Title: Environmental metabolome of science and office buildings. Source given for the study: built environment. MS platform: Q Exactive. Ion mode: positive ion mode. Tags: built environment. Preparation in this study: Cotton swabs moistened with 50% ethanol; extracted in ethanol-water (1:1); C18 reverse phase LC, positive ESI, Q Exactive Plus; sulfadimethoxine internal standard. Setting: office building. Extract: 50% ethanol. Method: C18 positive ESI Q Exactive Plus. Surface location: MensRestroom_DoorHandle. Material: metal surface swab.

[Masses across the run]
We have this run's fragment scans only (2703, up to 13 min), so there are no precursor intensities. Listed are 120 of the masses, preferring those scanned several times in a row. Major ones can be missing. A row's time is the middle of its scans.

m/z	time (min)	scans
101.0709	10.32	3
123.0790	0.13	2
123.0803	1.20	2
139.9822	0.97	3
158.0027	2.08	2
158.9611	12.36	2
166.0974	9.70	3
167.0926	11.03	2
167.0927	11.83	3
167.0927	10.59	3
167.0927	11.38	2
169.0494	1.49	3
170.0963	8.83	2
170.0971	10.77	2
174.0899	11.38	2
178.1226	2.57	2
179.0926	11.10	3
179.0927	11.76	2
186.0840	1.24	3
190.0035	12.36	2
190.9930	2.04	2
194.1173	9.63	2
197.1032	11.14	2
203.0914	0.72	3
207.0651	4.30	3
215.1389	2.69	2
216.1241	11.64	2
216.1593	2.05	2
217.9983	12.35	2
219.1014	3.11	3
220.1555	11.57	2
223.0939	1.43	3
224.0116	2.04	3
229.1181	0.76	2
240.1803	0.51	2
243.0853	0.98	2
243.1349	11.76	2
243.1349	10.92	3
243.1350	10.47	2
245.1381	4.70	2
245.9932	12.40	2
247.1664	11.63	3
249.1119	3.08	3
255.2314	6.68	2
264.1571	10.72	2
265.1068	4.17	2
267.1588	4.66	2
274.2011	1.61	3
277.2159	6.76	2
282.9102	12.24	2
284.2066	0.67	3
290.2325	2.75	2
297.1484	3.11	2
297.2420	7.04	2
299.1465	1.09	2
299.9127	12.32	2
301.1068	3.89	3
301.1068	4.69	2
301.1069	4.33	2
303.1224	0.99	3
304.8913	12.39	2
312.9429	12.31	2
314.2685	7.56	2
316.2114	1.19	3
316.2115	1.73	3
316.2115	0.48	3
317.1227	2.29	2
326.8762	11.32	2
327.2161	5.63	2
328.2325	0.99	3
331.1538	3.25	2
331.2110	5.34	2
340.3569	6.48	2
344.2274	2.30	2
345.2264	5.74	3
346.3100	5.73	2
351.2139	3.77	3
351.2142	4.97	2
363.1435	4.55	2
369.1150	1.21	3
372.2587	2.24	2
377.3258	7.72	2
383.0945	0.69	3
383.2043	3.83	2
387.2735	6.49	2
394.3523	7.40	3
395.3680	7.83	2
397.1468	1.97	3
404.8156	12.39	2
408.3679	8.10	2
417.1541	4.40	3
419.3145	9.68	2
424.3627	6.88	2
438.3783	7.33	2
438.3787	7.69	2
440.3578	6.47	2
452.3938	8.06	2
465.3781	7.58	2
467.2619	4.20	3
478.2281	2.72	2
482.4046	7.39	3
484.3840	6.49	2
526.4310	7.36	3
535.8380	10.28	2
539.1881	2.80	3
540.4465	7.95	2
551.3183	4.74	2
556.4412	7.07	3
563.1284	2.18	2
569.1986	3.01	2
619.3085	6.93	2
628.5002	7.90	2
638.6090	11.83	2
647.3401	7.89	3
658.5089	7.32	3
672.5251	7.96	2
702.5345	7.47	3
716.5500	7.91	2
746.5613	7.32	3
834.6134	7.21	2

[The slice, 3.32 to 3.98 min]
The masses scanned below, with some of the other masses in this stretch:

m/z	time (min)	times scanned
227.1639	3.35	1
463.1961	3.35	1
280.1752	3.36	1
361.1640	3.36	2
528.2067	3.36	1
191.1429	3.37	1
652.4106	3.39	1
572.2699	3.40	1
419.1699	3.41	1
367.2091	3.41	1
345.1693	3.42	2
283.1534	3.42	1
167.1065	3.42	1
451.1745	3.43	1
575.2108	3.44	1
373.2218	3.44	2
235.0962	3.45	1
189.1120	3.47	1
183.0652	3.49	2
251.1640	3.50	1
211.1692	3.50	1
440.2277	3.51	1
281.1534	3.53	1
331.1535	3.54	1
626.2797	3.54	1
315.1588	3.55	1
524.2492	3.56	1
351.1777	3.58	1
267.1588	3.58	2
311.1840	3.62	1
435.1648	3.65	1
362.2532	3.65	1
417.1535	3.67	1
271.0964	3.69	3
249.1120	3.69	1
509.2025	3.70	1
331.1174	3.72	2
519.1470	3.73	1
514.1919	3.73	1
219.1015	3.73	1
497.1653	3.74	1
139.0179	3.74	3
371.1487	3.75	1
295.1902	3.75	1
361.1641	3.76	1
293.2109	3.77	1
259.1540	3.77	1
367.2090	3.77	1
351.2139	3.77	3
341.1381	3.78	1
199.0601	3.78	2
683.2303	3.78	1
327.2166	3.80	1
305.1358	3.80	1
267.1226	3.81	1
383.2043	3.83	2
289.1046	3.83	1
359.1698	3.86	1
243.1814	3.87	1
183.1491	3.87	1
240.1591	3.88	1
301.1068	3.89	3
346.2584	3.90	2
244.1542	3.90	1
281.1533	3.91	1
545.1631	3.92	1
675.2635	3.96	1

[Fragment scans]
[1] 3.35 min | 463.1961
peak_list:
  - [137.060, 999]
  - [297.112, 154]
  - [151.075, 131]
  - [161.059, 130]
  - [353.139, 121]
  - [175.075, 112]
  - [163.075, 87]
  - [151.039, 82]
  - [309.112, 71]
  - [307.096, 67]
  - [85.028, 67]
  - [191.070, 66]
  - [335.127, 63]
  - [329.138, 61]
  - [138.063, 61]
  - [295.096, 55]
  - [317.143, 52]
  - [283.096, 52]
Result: Ion formula probably C24H31O9+. Confidence 0.81.
Peaks: 353.139 C21H21O5+; 335.127 C21H19O4+; 329.138 C19H21O5+; 297.112 C18H17O4+; 283.096 C17H15O4+; 191.070 C11H11O3+; 175.075 C11H11O2+; 163.075 C10H11O2+; 161.059 C10H9O2+; 151.075 C9H11O2+; 151.039 C8H7O3+; 137.060 C8H9O2+; 85.028 C4H5O2+

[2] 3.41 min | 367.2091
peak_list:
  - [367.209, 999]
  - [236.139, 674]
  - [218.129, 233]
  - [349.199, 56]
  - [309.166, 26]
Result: Tentatively delta14-9-PhytoF, CCC(O)C=CC(O)C1CC(O)C(CCCCCCCC(=O)O)O1 or a related isomer (C18H32O6, [M+Na]+). A better scan would help confirm this. Confidence 0.53.
Chance of each structure for C18H32O6 [M+Na]+: delta14-9-PhytoF, CCC(O)C=CC(O)C1CC(O)C(CCCCCCCC(=O)O)O1 (0.12); delta10-13-PhytoF, CCC1OC(C(O)C=CC(O)CCCCCCCC(=O)O)CC1O (0.05); delta14-10-PhytoF, CCC(O)C=CC1OC(C(O)CCCCCCCC(=O)O)CC1O (0.05); FA 18:2+4O, CCC(O)C1CC(O)C(C=CC(O)CCCCCCCC(=O)O)O1 (0.05); CCC(O)C1CC(O)C(CC=CCC(O)CCCCCC(=O)O)O1 (0.04); not listed (0.69)

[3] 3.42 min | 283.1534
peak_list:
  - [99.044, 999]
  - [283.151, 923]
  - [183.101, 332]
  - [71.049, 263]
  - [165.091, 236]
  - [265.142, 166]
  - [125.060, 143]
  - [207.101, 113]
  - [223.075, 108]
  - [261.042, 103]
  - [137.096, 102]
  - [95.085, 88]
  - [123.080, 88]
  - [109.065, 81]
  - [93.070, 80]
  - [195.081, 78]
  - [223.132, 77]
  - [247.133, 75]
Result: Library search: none. Tentative formulas, best first: C15H23O5+ 0.89. If C15H23O5+: assigned product ions: 247.133 C15H19O3+, 223.132 C13H19O3+, 207.101 C12H15O3+, 195.081 C14H11O+, 183.101 C10H15O3+, 165.091 C10H13O2+, 137.096 C9H13O+, 125.060 C7H9O2+, 123.080 C8H11O+, 109.065 C7H9O+, 99.044 C5H7O2+, 95.085 C7H11+, 93.070 C7H9+, 71.049 C4H7O+. Precursor loses H2O to 265.142, C6H10O4 to 137.096.

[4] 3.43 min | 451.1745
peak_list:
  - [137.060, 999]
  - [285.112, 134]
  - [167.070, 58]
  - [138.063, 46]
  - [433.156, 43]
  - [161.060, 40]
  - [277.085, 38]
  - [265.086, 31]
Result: C26H27O7+; most likely C26H26O7 as [M+H]+. No structure assigned. Confidence 0.84.
Peaks: 285.112 C17H17O4+; 167.070 C9H11O3+; 161.060 C10H9O2+; 137.060 C8H9O2+
Chance of each structure for C26H26O7 [M+H]+: COc1cc(C2Oc3cc(OCCO)c4c(c3CC2O)CCc2cc(O)ccc2-4)ccc1O (0.50); not listed (0.50)

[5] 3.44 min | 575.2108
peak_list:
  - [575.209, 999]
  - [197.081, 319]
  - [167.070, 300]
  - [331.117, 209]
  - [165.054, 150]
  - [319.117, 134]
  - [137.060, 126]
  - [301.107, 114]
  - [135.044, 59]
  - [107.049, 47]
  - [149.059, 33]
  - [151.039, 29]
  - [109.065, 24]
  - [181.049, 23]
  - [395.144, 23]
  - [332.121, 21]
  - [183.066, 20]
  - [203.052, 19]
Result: C29H35O12+; most likely C29H34O12 as [M+H]+. No structure assigned. Confidence 0.91.
Peaks: 575.209 C29H35O12+ (precursor); 331.117 C18H19O6+; 319.117 C17H19O6+; 301.107 C17H17O5+; 197.081 C10H13O4+; 181.049 C9H9O4+; 167.070 C9H11O3+; 165.054 C9H9O3+; 151.039 C8H7O3+; 149.059 C9H9O2+; 137.060 C8H9O2+; 135.044 C8H7O2+; 109.065 C7H9O+; 107.049 C7H7O+

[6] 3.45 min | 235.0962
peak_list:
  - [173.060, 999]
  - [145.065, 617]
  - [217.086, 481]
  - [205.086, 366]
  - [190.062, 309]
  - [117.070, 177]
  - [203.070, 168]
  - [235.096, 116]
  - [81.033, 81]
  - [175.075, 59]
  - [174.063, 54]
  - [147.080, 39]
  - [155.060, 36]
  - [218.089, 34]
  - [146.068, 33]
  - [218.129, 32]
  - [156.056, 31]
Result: Ion formula C13H15O4+; adduct and structure open. May be an in-source fragment. Confidence 1.00.
Peaks: 235.096 C13H15O4+ (precursor); 217.086 C13H13O3+ (H2O lost); 205.086 C12H13O3+ (CH2O lost); 203.070 C12H11O3+ (CH4O lost); 190.062 C11H10O3+•; 175.075 C11H11O2+ (C2H4O2 lost); 173.060 C11H9O2+ (C2H6O2 lost); 145.065 C10H9O+ (C3H6O3 lost); 117.070 C9H9+; 81.033 C5H5O+

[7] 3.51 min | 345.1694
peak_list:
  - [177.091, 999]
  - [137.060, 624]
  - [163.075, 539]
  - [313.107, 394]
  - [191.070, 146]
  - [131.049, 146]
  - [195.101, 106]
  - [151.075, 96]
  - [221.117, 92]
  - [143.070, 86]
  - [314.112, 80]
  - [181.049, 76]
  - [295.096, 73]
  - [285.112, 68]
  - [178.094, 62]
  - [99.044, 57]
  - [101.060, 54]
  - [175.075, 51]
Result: C20H25O5+; most likely C20H24O5 as [M+H]+. No structure assigned. Confidence 0.90.
Peaks: 285.112 C17H17O4+ (C3H8O lost); 221.117 C13H17O3+; 195.101 C11H15O3+; 191.070 C11H11O3+; 181.049 C9H9O4+; 177.091 C11H13O2+; 175.075 C11H11O2+; 163.075 C10H11O2+; 151.075 C9H11O2+; 143.070 C7H11O3+; 137.060 C8H9O2+; 131.049 C9H7O+; 101.060 C5H9O2+; 99.044 C5H7O2+

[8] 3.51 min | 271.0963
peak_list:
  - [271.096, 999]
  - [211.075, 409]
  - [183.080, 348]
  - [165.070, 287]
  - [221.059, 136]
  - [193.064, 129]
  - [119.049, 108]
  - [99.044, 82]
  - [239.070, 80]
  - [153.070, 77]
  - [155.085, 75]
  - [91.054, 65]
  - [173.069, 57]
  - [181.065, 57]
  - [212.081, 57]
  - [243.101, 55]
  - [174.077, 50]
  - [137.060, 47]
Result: Tentatively COc1cc(C=Cc2ccc(O)c(C=O)c2)ccc1O or a related isomer (C16H14O4, [M+H]+). Confidence 0.50. Likely class: Stilbenes.
Peaks: 271.096 C16H15O4+ (precursor); 243.101 C15H15O3+ (CO lost); 239.070 C15H11O3+ (CH4O lost); 221.059 C15H9O2+; 211.075 C14H11O2+ (C2H4O2 lost); 193.064 C14H9O+ (C2H6O3 lost); 183.080 C13H11O+ (C3H4O3 lost); 181.065 C13H9O+ (C3H6O3 lost); 165.070 C13H9+; 155.085 C12H11+; 153.070 C12H9+; 137.060 C8H9O2+; 119.049 C8H7O+; 99.044 C5H7O2+; 91.054 C7H7+
Chance of each structure for C16H14O4 [M+H]+: COc1cc(C=Cc2ccc(O)c(C=O)c2)ccc1O (0.12); COc1cc(C=Cc2ccc(O)cc2)cc(C=O)c1O (in silico) (0.05); not listed (0.83)

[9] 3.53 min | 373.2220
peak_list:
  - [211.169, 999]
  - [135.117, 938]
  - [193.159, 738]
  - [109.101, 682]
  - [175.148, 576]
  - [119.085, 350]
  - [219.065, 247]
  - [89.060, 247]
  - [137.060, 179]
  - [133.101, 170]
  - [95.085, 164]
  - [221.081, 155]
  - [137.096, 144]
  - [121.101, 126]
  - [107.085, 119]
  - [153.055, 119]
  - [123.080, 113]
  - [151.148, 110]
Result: C19H33O7+; most likely C19H32O7 as [M+H]+. No structure assigned. Confidence 0.95. Likely class: Fatty Acyls.
Peaks: 211.169 C13H23O2+; 193.159 C13H21O+; 175.148 C13H19+; 153.055 C8H9O3+; 151.148 C11H19+; 137.096 C9H13O+; 137.060 C8H9O2+; 135.117 C10H15+; 133.101 C10H13+; 123.080 C8H11O+; 121.101 C9H13+; 119.085 C9H11+; 109.101 C8H13+; 107.085 C8H11+; 95.085 C7H11+; 89.060 C4H9O2+
Chance of each structure for C19H32O7 [M+H]+: CC1=CC(=O)CC(C)(C)C1CCC(C)OC1OC(CO)C(O)C(O)C1O (0.12); not listed (0.88)

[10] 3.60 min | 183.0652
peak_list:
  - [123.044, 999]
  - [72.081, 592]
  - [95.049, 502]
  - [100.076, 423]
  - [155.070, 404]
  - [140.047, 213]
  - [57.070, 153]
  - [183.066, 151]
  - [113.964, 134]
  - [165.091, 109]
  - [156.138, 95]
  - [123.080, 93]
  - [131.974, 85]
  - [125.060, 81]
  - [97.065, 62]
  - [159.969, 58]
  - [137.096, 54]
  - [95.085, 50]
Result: Tentatively Syringaldehyde, COc1cc(C=O)cc(OC)c1O or a related isomer (C9H10O4, [M+H]+). Confidence 0.54.
Peaks: 183.066 C9H11O4+ (precursor); 155.070 C8H11O3+ (CO lost); 140.047 C7H8O3+•; 125.060 C7H9O2+ (C2H2O2 lost); 123.044 C7H7O2+ (C2H4O2 lost); 97.065 C6H9O+ (C3H2O3 lost); 95.085 C7H11+ (C2O4 lost); 95.049 C6H7O+ (C3H4O3 lost)
Chance of each structure for C9H10O4 [M+H]+: Syringaldehyde, COc1cc(C=O)cc(OC)c1O (0.32); not listed (0.68)

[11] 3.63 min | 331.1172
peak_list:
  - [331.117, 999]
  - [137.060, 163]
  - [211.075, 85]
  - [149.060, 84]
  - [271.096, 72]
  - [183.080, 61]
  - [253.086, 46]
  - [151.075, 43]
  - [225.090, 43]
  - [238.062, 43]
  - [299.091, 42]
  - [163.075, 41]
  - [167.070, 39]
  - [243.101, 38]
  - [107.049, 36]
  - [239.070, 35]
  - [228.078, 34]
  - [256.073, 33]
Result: C18H19O6+; most likely C18H18O6 as [M+H]+. No structure assigned. Confidence 0.89.
Peaks: 331.117 C18H19O6+ (precursor); 299.091 C17H15O5+ (CH4O lost); 271.096 C16H15O4+ (C2H4O2 lost); 256.073 C15H12O4+•; 253.086 C16H13O3+ (C2H6O3 lost); 243.101 C15H15O3+ (C3H4O3 lost); 239.070 C15H11O3+ (C3H8O3 lost); 238.062 C15H10O3+•; 228.078 C14H12O3+•; 225.090 C15H13O2+; 211.075 C14H11O2+; 183.080 C13H11O+; 167.070 C9H11O3+; 163.075 C10H11O2+; 151.075 C9H11O2+; 149.060 C9H9O2+; 137.060 C8H9O2+; 107.049 C7H7O+

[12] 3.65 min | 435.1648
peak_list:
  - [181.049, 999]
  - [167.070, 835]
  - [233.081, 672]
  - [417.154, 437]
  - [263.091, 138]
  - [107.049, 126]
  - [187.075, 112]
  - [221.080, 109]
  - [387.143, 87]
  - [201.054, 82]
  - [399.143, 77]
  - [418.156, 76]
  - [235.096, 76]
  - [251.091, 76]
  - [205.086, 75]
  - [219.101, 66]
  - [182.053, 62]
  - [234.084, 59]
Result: C22H27O9+; most likely C22H26O9 as [M+H]+. No structure assigned. Confidence 1.00.
Peaks: 417.154 C22H25O8+ (H2O lost); 399.143 C22H23O7+ (2 H2O lost); 387.143 C21H23O7+ (CH4O2 lost); 263.091 C14H15O5+; 251.091 C13H15O5+; 235.096 C13H15O4+; 233.081 C13H13O4+; 221.080 C12H13O4+; 219.101 C13H15O3+; 205.086 C12H13O3+; 201.054 C12H9O3+; 187.075 C12H11O2+; 181.049 C9H9O4+; 167.070 C9H11O3+; 107.049 C7H7O+
Chance of each structure for C22H26O9 [M+H]+: Ciwujiatone, COc1cc(C(=O)C2COC(c3cc(OC)c(O)c(OC)c3)C2CO)cc(OC)c1O (0.45); COc1cc(C2OCC3C2COC3(O)c2cc(OC)c(O)c(OC)c2)cc(OC)c1O (in silico) (0.03); not listed (0.52)

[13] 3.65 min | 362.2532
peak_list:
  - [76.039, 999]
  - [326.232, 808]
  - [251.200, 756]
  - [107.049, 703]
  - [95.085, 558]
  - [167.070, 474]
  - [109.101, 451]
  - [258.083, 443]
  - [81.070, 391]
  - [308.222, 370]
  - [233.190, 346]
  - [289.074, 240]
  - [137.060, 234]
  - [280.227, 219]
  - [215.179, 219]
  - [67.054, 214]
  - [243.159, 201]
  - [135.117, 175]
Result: C18H36NO6+; most likely C18H35NO6 as [M+H]+. No structure assigned. Confidence 0.95. Likely class: Carboxylic acids and derivatives.
Peaks: 326.232 C18H32NO4+ (2 H2O lost); 308.222 C18H30NO3+ (3 H2O lost); 280.227 C17H30NO2+; 251.200 C16H27O2+; 243.159 C13H23O4+; 233.190 C16H25O+; 215.179 C16H23+; 167.070 C9H11O3+; 137.060 C8H9O2+; 135.117 C10H15+; 109.101 C8H13+; 107.049 C7H7O+; 95.085 C7H11+; 81.070 C6H9+; 76.039 C2H6NO2+; 67.054 C5H7+
Chance of each structure for C18H35NO6 [M+H]+: O=C(O)CNC(=O)CCCCCCCC(O)C(O)CCCCCCO (in silico) (0.16); not listed (0.84)

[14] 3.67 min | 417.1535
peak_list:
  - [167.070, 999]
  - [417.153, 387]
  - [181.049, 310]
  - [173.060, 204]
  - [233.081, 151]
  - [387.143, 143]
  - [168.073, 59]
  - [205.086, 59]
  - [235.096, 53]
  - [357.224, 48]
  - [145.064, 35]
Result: Elutes with scan 12, and together they fit one molecule, C22H26O9, as [M+H]+ there and [M+H-H2O]+ here. So this ion is probably C22H25O8+.
Peaks: 417.153 C22H25O8+ (precursor); 387.143 C21H23O7+ (CH2O lost); 235.096 C13H15O4+; 233.081 C13H13O4+; 205.086 C12H13O3+; 181.049 C9H9O4+; 173.060 C11H9O2+; 167.070 C9H11O3+

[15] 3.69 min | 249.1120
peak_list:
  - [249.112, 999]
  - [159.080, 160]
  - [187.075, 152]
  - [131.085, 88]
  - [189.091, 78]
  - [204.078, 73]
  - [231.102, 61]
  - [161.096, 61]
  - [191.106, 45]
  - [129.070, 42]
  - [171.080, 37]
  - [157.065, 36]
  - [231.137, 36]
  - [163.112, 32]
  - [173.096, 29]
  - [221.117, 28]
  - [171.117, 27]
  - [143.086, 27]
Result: Ion formula C14H17O4+; adduct and structure open. Confidence 1.00.
Peaks: 249.112 C14H17O4+ (precursor); 231.102 C14H15O3+ (H2O lost); 221.117 C13H17O3+ (CO lost); 204.078 C12H12O3+•; 191.106 C12H15O2+ (C2H2O2 lost); 189.091 C12H13O2+ (C2H4O2 lost); 187.075 C12H11O2+ (C2H6O2 lost); 173.096 C12H13O+ (C2H4O3 lost); 171.117 C13H15+ (CH2O4 lost); 171.080 C12H11O+ (C2H6O3 lost); 163.112 C11H15O+ (C3H2O3 lost); 161.096 C11H13O+ (C3H4O3 lost); 159.080 C11H11O+ (C3H6O3 lost); 157.065 C11H9O+ (C3H8O3 lost); 143.086 C11H11+; 131.085 C10H11+; 129.070 C10H9+

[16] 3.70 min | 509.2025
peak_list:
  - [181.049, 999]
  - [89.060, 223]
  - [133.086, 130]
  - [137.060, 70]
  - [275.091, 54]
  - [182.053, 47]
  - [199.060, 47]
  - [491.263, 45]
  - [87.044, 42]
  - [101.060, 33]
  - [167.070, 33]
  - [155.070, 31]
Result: C25H33O11+; most likely C25H32O11 as [M+H]+. No structure assigned. Confidence 0.97. Likely class: Tannins.
Peaks: 275.091 C15H15O5+; 199.060 C9H11O5+; 181.049 C9H9O4+; 137.060 C8H9O2+; 133.086 C6H13O3+; 89.060 C4H9O2+; 87.044 C4H7O2+
Chance of each structure for C25H32O11 [M+H]+: COc1cc(C(=O)OCC2OC(Oc3cc(C)c(O)cc3C(C)C)C(O)C(O)C2O)cc(OC)c1O (in silico) (0.12); not listed (0.88)

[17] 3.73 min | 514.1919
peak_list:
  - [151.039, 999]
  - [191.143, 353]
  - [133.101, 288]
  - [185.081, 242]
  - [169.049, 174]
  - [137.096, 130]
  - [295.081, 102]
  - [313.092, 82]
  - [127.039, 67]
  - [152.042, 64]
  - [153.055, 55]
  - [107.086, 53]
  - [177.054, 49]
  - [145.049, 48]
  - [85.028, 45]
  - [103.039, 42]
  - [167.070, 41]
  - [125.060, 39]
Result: Tentatively COc1cc(C(=O)OCC2OC(Oc3cc(OC)c(OC)c(OC)c3)C(O)C(O)C2O)ccc1O or a related isomer (C23H28O12, [M+NH4]+). Confidence 0.52. Likely class: Tannins.
Peaks: 313.092 C14H17O8+; 295.081 C14H15O7+; 191.143 C13H19O+; 185.081 C9H13O4+; 177.054 C10H9O3+; 169.049 C8H9O4+; 167.070 C9H11O3+; 153.055 C8H9O3+; 151.039 C8H7O3+; 145.049 C6H9O4+; 137.096 C9H13O+; 133.101 C10H13+; 127.039 C6H7O3+; 107.086 C8H11+; 103.039 C4H7O3+; 85.028 C4H5O2+
Chance of each structure for C23H28O12 [M+NH4]+: COc1cc(C(=O)OCC2OC(Oc3cc(OC)c(OC)c(OC)c3)C(O)C(O)C2O)ccc1O (0.11); not listed (0.89)

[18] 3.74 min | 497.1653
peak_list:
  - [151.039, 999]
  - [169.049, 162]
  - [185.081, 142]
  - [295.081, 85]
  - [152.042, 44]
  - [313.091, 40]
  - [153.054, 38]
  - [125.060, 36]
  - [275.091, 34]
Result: Comes out with scan 17, and together they fit one molecule, C23H28O12, as [M+NH4]+ there and [M+H]+ here. The ion is then C23H29O12+.
Peaks: 313.091 C14H17O8+; 295.081 C14H15O7+; 185.081 C9H13O4+; 169.049 C8H9O4+; 151.039 C8H7O3+

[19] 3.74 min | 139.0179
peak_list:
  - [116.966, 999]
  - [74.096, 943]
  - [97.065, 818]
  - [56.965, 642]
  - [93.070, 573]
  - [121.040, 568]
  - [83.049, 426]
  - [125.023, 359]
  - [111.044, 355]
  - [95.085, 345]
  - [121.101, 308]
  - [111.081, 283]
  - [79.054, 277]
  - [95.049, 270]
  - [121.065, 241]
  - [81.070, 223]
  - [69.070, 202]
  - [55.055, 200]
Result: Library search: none. Formula: undetermined. By mass alone: 55.055 C4H7+.

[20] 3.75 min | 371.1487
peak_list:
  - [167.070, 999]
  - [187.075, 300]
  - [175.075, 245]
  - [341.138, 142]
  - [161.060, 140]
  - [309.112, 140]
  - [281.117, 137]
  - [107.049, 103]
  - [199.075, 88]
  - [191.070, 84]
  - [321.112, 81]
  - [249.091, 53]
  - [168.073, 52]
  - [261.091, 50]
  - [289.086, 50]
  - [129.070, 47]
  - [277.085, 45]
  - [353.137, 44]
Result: Ion formula probably C21H23O6+. Confidence 0.88.
Peaks: 341.138 C20H21O5+ (CH2O lost); 321.112 C20H17O4+; 309.112 C19H17O4+ (C2H6O2 lost); 289.086 C19H13O3+; 281.117 C18H17O3+ (C3H6O3 lost); 277.085 C18H13O3+; 261.091 C18H13O2+; 249.091 C17H13O2+; 199.075 C13H11O2+; 191.070 C11H11O3+; 187.075 C12H11O2+; 175.075 C11H11O2+; 167.070 C9H11O3+; 161.060 C10H9O2+; 129.070 C10H9+; 107.049 C7H7O+

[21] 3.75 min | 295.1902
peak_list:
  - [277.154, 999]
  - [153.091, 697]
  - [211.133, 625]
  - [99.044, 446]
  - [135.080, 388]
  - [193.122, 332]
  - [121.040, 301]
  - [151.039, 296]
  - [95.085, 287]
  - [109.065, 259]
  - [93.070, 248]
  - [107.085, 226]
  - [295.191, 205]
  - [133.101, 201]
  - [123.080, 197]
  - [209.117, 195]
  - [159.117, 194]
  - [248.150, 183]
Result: C17H27O4+; most likely C17H26O4 as [M+H]+. No structure assigned. Confidence 0.82.
Peaks: 295.191 C17H27O4+ (precursor); 211.133 C12H19O3+ (C5H8O lost); 209.117 C12H17O3+ (C5H10O lost); 193.122 C12H17O2+; 159.117 C12H15+; 153.091 C9H13O2+; 151.039 C8H7O3+; 135.080 C9H11O+; 133.101 C10H13+; 123.080 C8H11O+; 109.065 C7H9O+; 107.085 C8H11+; 99.044 C5H7O2+; 95.085 C7H11+; 93.070 C7H9+

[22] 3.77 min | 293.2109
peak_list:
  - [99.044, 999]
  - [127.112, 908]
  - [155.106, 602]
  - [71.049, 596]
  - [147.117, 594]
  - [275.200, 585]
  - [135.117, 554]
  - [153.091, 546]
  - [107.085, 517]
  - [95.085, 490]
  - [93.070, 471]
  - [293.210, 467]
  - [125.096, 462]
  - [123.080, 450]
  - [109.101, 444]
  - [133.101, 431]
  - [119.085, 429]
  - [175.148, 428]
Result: Ion formula C18H29O3+; adduct and structure open. Confidence 1.00.
Peaks: 293.210 C18H29O3+ (precursor); 275.200 C18H27O2+ (H2O lost); 175.148 C13H19+; 155.106 C9H15O2+; 153.091 C9H13O2+; 147.117 C11H15+; 135.117 C10H15+; 133.101 C10H13+; 127.112 C8H15O+; 125.096 C8H13O+; 123.080 C8H11O+; 119.085 C9H11+; 109.101 C8H13+; 107.085 C8H11+; 99.044 C5H7O2+; 95.085 C7H11+; 93.070 C7H9+; 71.049 C4H7O+

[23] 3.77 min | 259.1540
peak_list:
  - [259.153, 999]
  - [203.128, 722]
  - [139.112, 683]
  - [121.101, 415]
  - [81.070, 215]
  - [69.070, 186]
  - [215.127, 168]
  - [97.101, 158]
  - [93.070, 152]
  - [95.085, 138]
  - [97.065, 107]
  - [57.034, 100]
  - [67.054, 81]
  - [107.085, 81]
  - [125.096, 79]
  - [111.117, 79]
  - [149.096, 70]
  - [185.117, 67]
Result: Ion formula probably C13H23O5+. Confidence 0.88.
Peaks: 259.153 C13H23O5+ (precursor); 215.127 C11H19O4+ (C2H4O lost); 203.128 C10H19O4+ (C3H4O lost); 185.117 C10H17O3+ (C3H6O2 lost); 149.096 C10H13O+; 139.112 C9H15O+; 125.096 C8H13O+; 121.101 C9H13+; 111.117 C8H15+; 107.085 C8H11+; 97.101 C7H13+; 97.065 C6H9O+; 95.085 C7H11+; 93.070 C7H9+; 81.070 C6H9+; 69.070 C5H9+; 67.054 C5H7+; 57.034 C3H5O+
Chance of each structure for C13H22O5 [M+H]+: 10-(oxiran-2-ylmethoxy)-10-oxodecanoic acid, O=C(O)CCCCCCCCC(=O)OCC1CO1 (0.25); not listed (0.75)

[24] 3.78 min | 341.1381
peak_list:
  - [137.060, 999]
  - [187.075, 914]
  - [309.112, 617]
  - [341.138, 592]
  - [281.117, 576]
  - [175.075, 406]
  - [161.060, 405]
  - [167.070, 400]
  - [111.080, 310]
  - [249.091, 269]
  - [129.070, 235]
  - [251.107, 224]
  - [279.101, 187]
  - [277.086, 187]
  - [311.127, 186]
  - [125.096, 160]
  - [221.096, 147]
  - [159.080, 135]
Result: Ion formula C20H21O5+; adduct and structure open. Confidence 1.00.
Peaks: 341.138 C20H21O5+ (precursor); 311.127 C19H19O4+ (CH2O lost); 309.112 C19H17O4+ (CH4O lost); 281.117 C18H17O3+ (C2H4O2 lost); 279.101 C18H15O3+ (C2H6O2 lost); 277.086 C18H13O3+; 251.107 C17H15O2+ (C3H6O3 lost); 249.091 C17H13O2+ (C3H8O3 lost); 221.096 C16H13O+; 187.075 C12H11O2+; 175.075 C11H11O2+; 167.070 C9H11O3+; 161.060 C10H9O2+; 159.080 C11H11O+; 137.060 C8H9O2+; 129.070 C10H9+; 125.096 C8H13O+; 111.080 C7H11O+

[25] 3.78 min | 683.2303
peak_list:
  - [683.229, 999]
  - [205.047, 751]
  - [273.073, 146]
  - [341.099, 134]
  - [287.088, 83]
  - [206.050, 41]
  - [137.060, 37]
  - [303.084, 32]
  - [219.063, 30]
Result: Ion formula probably C33H40NaO14+. Confidence 0.61.
Peaks: 683.229 C33H40NaO14+ (precursor); 341.099 C17H18NaO6+; 303.084 C14H16NaO6+; 287.088 C14H16NaO5+; 273.073 C13H14NaO5+; 205.047 C9H10NaO4+; 137.060 C8H9O2+

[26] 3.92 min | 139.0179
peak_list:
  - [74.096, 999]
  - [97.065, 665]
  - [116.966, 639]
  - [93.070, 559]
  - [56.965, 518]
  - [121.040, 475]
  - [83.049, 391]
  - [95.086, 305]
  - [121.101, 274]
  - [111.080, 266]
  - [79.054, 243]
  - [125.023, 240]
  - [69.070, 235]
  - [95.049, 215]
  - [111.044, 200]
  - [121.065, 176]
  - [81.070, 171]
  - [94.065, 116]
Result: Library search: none. Formula: undetermined.

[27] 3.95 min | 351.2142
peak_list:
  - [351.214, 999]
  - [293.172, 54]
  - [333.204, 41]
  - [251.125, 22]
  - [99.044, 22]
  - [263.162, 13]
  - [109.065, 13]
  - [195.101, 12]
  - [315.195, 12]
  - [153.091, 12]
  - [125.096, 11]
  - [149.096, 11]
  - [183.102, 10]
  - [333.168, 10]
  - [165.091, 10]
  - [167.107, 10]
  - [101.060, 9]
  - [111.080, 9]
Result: C18H32NaO5+; most likely C18H32O5 as [M+Na]+. No structure assigned. A better scan would help confirm this. Confidence 0.90.
Peaks: 351.214 C18H32NaO5+ (precursor); 333.204 C18H30NaO4+ (H2O lost); 293.172 C15H26NaO4+ (C3H6O lost); 263.162 C14H24NaO3+ (C4H8O2 lost); 251.125 C12H20NaO4+; 195.101 C11H15O3+; 183.102 C10H15O3+; 167.107 C10H15O2+; 165.091 C10H13O2+; 153.091 C9H13O2+; 149.096 C10H13O+; 125.096 C8H13O+; 111.080 C7H11O+; 109.065 C7H9O+; 101.060 C5H9O2+; 99.044 C5H7O2+

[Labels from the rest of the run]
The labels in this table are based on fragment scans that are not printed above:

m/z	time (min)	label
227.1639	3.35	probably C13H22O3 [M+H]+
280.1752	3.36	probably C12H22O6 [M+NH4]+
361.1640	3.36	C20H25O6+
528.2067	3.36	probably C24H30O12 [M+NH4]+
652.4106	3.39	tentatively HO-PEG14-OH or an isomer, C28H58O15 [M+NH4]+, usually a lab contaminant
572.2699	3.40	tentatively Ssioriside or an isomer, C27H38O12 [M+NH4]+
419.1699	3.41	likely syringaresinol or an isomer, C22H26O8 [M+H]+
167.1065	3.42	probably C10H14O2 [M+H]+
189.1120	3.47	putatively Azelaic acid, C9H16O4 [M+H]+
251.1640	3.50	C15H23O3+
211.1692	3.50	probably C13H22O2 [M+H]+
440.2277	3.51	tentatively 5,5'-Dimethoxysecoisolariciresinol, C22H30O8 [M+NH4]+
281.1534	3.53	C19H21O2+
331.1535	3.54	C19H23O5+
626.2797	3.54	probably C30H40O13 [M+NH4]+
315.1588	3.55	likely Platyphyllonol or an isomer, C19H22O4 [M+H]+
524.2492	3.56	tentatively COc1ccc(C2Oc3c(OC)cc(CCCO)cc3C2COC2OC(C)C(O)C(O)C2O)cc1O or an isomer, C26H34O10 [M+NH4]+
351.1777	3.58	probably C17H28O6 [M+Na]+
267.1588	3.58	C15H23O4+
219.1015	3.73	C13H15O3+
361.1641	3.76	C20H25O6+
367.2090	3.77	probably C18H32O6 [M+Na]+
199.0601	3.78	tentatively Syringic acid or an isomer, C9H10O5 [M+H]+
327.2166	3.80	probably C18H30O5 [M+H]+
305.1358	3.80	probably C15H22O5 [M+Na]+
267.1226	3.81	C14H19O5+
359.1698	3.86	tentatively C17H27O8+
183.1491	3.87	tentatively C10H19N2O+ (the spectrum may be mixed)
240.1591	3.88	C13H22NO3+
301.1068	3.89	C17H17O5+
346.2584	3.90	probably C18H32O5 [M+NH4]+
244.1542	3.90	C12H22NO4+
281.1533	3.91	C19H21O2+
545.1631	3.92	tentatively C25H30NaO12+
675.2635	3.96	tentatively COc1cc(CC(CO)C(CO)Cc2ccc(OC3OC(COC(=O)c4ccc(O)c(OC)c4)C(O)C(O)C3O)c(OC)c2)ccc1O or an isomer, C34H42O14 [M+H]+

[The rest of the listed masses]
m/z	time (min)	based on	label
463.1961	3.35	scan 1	tentatively C24H31O9+
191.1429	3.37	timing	probably [M+H-2H2O]+ of the molecule that gives 227.1639 (C13H22O3)
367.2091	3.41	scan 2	tentatively delta14-9-PhytoF or an isomer, C18H32O6 [M+Na]+
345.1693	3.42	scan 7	probably C20H24O5 [M+H]+
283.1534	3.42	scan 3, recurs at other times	no label (perhaps background, or a peak's tail)
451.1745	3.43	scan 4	probably C26H26O7 [M+H]+
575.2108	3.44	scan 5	probably C29H34O12 [M+H]+
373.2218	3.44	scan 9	probably C19H32O7 [M+H]+
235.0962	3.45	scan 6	C13H15O4+
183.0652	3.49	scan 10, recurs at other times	tentatively Syringaldehyde or an isomer, C9H10O4 [M+H]+ (perhaps background, or a peak's tail)
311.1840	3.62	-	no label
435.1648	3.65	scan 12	probably C22H26O9 [M+H]+
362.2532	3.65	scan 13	probably C18H35NO6 [M+H]+
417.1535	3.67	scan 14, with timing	probably [M+H-H2O]+ of the molecule that gives 435.1648 (C22H26O9)
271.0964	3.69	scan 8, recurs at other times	tentatively COc1cc(C=Cc2ccc(O)c(C=O)c2)ccc1O or an isomer, C16H14O4 [M+H]+ (perhaps background, or a peak's tail)
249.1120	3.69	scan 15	C14H17O4+
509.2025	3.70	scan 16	probably C25H32O11 [M+H]+
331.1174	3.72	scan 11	probably C18H18O6 [M+H]+
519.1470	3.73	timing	probably [M+Na]+ of the molecule that gives 514.1919 (C23H28O12)
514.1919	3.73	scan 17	tentatively COc1cc(C(=O)OCC2OC(Oc3cc(OC)c(OC)c(OC)c3)C(O)C(O)C2O)ccc1O or an isomer, C23H28O12 [M+NH4]+
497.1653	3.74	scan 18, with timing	probably [M+H]+ of the molecule that gives 514.1919 (C23H28O12)
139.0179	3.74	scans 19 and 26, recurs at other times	no label (perhaps background, or a peak's tail)
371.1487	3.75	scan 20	tentatively C21H23O6+
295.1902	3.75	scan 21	probably C17H26O4 [M+H]+
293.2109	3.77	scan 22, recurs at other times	C18H29O3+ (perhaps background, or a peak's tail)
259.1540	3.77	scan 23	tentatively C13H23O5+
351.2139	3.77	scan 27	probably C18H32O5 [M+Na]+
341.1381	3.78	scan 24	C20H21O5+
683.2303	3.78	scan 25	tentatively C33H40NaO14+
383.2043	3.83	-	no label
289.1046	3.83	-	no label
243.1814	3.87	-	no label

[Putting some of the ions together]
- At 3.35 min, 2 masses probably come from one molecule, C13H22O3: 227.1639 [M+H]+ and 191.1429 [M+H-2H2O]+.
- At 3.65 min, 2 masses probably come from one molecule, C22H26O9: 435.1648 [M+H]+ and 417.1535 [M+H-H2O]+.
- At 3.73 min, 3 masses probably come from one molecule, tentatively COc1cc(C(=O)OCC2OC(Oc3cc(OC)c(OC)c(OC)c3)C(O)C(O)C2O)ccc1O or an isomer (C23H28O12): 514.1919 [M+NH4]+, 497.1653 [M+H]+ and 519.1470 [M+Na]+.